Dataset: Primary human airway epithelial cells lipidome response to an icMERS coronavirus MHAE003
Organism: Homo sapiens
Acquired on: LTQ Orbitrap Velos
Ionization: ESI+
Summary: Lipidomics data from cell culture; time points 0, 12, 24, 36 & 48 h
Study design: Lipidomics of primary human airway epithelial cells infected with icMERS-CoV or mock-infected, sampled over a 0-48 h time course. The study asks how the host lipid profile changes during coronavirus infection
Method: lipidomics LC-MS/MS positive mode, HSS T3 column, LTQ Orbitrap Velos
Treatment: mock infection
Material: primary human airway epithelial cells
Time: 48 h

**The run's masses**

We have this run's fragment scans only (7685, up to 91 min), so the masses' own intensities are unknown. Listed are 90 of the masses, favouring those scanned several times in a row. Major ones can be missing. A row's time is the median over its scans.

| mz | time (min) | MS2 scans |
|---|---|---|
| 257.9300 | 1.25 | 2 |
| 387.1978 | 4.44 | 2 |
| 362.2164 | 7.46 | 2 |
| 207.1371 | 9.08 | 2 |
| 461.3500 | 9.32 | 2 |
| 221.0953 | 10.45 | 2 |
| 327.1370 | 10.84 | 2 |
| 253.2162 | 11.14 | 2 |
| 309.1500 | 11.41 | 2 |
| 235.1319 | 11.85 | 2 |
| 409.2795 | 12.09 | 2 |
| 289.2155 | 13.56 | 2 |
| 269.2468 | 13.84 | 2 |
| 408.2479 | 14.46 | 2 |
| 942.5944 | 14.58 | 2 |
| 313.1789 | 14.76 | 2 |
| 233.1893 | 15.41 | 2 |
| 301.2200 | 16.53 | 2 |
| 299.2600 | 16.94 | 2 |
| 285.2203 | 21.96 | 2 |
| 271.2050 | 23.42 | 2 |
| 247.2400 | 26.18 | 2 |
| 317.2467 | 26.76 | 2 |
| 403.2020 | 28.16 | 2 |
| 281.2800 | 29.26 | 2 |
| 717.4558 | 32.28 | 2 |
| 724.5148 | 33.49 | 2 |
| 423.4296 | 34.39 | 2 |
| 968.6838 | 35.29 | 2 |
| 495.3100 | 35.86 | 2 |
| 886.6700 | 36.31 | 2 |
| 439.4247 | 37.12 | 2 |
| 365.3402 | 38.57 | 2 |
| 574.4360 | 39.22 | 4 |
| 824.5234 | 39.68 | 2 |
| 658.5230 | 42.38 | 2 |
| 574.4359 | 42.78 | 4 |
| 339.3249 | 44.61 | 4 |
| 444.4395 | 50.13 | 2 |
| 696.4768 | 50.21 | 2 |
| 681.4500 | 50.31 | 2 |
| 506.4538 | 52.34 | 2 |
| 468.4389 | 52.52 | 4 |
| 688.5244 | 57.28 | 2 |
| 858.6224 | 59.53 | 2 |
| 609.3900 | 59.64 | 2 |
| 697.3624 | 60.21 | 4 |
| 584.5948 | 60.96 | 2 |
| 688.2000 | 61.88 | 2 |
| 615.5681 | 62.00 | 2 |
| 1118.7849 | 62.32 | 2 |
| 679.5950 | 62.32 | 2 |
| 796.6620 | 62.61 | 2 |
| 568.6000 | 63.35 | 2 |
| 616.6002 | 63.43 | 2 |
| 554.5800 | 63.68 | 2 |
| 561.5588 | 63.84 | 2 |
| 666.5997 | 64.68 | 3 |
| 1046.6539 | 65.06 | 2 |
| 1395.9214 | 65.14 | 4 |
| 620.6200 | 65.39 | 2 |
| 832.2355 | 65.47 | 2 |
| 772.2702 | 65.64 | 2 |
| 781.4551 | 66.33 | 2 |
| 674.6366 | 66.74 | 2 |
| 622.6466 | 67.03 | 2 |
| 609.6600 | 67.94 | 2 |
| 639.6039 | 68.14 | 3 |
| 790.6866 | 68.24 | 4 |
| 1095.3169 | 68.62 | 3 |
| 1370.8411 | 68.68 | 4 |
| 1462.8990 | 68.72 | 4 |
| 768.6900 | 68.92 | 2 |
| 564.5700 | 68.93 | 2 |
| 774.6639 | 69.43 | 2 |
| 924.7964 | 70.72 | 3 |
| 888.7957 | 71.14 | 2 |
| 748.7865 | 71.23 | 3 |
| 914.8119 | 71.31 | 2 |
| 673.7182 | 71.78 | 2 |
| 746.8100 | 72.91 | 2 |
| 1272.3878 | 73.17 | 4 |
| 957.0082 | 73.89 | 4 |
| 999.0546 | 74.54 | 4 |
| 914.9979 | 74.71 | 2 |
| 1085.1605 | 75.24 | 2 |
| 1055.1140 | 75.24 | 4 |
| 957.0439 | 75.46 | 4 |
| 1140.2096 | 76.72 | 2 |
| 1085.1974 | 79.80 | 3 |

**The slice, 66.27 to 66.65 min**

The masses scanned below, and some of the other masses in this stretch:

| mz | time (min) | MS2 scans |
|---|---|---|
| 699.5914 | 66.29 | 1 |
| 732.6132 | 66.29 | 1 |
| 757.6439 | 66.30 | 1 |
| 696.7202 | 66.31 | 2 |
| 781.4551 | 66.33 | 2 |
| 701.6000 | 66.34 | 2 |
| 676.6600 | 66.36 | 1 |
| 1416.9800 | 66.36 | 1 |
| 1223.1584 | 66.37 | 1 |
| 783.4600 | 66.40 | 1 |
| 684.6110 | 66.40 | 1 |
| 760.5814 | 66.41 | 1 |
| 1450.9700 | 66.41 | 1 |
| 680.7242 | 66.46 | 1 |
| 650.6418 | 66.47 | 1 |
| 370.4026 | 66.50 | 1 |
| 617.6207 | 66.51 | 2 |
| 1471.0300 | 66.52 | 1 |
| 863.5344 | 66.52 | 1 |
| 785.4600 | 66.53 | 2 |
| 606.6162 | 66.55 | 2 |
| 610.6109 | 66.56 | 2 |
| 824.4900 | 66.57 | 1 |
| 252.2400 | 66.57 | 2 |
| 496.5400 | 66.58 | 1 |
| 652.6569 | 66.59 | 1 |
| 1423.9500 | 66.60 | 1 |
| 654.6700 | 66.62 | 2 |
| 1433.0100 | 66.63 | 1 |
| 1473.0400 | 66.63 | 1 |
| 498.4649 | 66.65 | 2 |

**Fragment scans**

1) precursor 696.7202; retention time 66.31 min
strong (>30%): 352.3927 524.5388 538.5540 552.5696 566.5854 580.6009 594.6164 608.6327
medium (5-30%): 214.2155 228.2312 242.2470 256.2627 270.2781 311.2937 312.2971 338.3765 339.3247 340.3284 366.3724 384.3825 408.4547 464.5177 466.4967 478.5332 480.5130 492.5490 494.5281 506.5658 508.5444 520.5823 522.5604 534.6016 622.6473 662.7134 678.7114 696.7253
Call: Likely inorganic or metal-containing ion. (p = 0.80)

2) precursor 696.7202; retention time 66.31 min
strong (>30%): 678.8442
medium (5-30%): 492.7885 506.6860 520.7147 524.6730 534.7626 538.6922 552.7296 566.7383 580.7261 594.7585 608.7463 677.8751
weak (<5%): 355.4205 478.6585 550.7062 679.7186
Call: Likely inorganic or metal-containing ion. A better scan would help confirm this. (p = 0.78)

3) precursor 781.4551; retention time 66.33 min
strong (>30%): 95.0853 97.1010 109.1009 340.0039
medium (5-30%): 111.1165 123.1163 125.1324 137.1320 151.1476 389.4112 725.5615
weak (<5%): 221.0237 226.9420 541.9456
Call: Low-mass fragments fit 151.1476 C11H19+, 137.1320 C10H17+, 125.1324 C9H17+, 123.1163 C9H15+, 111.1165 C8H15+, 109.1009 C8H13+, 97.1010 C7H13+, 95.0853 C7H11+. No confident formula. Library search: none.

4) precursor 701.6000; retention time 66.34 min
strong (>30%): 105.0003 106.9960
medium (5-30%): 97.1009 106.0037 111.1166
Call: Low-mass fragments fit 111.1166 C8H15+, 97.1009 C7H13+. No confident formula. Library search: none.

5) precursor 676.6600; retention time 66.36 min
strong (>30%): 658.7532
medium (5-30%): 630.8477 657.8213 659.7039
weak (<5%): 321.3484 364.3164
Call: Ion formula probably C44H86NO3+. A better scan would help confirm this.

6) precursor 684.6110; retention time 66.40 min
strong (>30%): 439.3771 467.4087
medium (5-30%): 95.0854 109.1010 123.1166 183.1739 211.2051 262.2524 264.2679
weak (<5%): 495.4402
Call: Level 3: TG 38:0 | C41H78O6 | [M+NH4]+.
Annotated peaks: 495.4402: C31H59O4+ | 467.4087: C29H55O4+ | 439.3771: C27H51O4+ | 264.2679: C18H34N+ | 262.2524: C18H32N+ | 211.2051: C14H27O+ | 183.1739: C12H23O+ | 123.1166: C9H15+ | 109.1010: C8H13+ | 95.0854: C7H11+

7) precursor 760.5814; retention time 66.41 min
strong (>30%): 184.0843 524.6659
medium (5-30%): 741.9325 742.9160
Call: Ion formula probably C42H83NO8P+.

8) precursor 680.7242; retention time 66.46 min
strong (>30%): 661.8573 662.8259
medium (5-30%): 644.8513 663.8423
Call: Likely inorganic or metal-containing ion. A better scan would help confirm this. (p = 0.78)

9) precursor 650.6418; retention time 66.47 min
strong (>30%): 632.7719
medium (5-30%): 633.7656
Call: Ion formula probably C42H84NO3+.

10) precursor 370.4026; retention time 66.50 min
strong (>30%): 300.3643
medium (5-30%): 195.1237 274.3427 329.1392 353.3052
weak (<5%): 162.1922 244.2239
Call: The ion is C24H52NO+. A better scan would help confirm this.

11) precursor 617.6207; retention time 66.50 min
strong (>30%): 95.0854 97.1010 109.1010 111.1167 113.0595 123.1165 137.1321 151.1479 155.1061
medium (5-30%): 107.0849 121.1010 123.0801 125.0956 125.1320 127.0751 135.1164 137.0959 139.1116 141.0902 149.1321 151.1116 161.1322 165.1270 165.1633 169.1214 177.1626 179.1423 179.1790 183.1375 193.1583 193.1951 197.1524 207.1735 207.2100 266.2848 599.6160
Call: Ranked ion formulas (unconfirmed): C42H81O2+, score 0.78. Assuming C42H81O2+: peaks explained: 207.2100 C15H27+, 207.1735 C14H23O+, 197.1524 C12H21O2+, 193.1951 C14H25+, 193.1583 C13H21O+, 183.1375 C11H19O2+, 179.1790 C13H23+, 179.1423 C12H19O+, 177.1626 C13H21+, 169.1214 C10H17O2+, 165.1633 C12H21+, 165.1270 C11H17O+, 161.1322 C12H17+, 155.1061 C9H15O2+, 151.1479 C11H19+, 151.1116 C10H15O+, 149.1321 C11H17+, 141.0902 C8H13O2+, 139.1116 C9H15O+, 137.1321 C10H17+, 137.0959 C9H13O+, 135.1164 C10H15+, 127.0751 C7H11O2+, 125.1320 C9H17+, 125.0956 C8H13O+, 123.1165 C9H15+, 123.0801 C8H11O+, 121.1010 C9H13+, 113.0595 C6H9O2+, 111.1167 C8H15+, 109.1010 C8H13+, 107.0849 C8H11+, 97.1010 C7H13+, 95.0854 C7H11+. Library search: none.

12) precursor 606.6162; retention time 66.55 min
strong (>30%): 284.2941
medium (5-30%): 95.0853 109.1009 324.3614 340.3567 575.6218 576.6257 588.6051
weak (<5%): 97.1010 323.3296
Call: Ion formula probably C40H80NO2+. (p = 0.80).
Annotated peaks: 588.6051: C40H78NO+ (H2O lost) | 340.3567: C22H46NO+ | 324.3614: C22H46N+ | 323.3296: C22H43O+ | 284.2941: C18H38NO+ | 109.1009: C8H13+ | 97.1010: C7H13+ | 95.0853: C7H11+

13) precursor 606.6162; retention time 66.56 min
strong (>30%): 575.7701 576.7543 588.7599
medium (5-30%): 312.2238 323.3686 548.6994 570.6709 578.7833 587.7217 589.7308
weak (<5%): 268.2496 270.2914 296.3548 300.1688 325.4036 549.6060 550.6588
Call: Ion formula probably C40H80NO2+. A better scan would help confirm this.

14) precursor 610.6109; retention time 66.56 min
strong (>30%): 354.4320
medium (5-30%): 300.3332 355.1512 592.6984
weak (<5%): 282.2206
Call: The ion is C39H80NO3+. A better scan would help confirm this.

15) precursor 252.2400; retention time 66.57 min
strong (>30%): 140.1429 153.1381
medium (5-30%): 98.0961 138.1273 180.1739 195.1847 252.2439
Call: C15H30N3+; most likely C15H29N3 as [M+H]+. No structure assigned. (p = 0.76).
Annotated peaks: 252.2439: C15H30N3+ precursor | 195.1847: C12H23N2+ (C3H7N lost) | 180.1739: C12H22N+ (C3H8N2 lost) | 153.1381: C9H17N2+ (C6H13N lost) | 140.1429: C9H18N+ | 138.1273: C9H16N+ | 98.0961: C6H12N+

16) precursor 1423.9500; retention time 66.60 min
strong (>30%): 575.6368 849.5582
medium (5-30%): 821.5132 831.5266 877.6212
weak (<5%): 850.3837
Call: Ion formula probably C77H142NaO17P2+. A better scan would help confirm this. Much of the strong signal is not assigned to this ion.

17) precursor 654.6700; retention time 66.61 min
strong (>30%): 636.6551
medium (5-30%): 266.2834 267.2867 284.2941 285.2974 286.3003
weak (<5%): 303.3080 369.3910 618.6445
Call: Likely inorganic or metal-containing ion. A better scan would help confirm this. (p = 0.78)

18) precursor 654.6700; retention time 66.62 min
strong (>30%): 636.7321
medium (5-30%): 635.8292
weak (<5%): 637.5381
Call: Likely inorganic or metal-containing ion. A better scan would help confirm this. (p = 0.78)

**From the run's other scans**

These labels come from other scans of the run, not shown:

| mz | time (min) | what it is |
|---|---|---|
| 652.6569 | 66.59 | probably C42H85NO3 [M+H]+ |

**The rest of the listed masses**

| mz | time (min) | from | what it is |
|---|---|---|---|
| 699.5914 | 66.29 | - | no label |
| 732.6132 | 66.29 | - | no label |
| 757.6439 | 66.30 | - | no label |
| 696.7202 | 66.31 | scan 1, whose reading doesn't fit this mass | no label |
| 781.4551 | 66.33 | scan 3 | no label |
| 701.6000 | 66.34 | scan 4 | no label |
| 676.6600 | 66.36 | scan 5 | tentatively C44H86NO3+ |
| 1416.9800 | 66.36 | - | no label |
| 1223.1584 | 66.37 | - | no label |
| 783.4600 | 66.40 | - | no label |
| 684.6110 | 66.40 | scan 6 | TG 38:0, C41H78O6 [M+NH4]+ |
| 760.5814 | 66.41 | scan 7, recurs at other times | tentatively C42H83NO8P+ (perhaps background, or a peak's tail) |
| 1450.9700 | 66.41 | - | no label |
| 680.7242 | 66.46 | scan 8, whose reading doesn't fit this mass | no label |
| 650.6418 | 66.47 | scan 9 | tentatively C42H84NO3+ |
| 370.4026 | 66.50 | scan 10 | probably C24H52NO+ |
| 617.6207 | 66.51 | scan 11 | no label |
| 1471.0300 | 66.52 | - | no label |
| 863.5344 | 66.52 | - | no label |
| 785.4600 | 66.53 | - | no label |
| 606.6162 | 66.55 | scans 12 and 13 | tentatively C40H80NO2+ |
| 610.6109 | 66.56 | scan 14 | probably C39H80NO3+ |
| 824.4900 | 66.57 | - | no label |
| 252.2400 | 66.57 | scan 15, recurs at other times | probably C15H29N3 [M+H]+ (perhaps background, or a peak's tail) |
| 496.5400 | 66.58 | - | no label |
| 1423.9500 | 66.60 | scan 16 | tentatively C77H142NaO17P2+ (the spectrum may be mixed) |
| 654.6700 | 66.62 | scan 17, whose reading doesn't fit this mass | no label |
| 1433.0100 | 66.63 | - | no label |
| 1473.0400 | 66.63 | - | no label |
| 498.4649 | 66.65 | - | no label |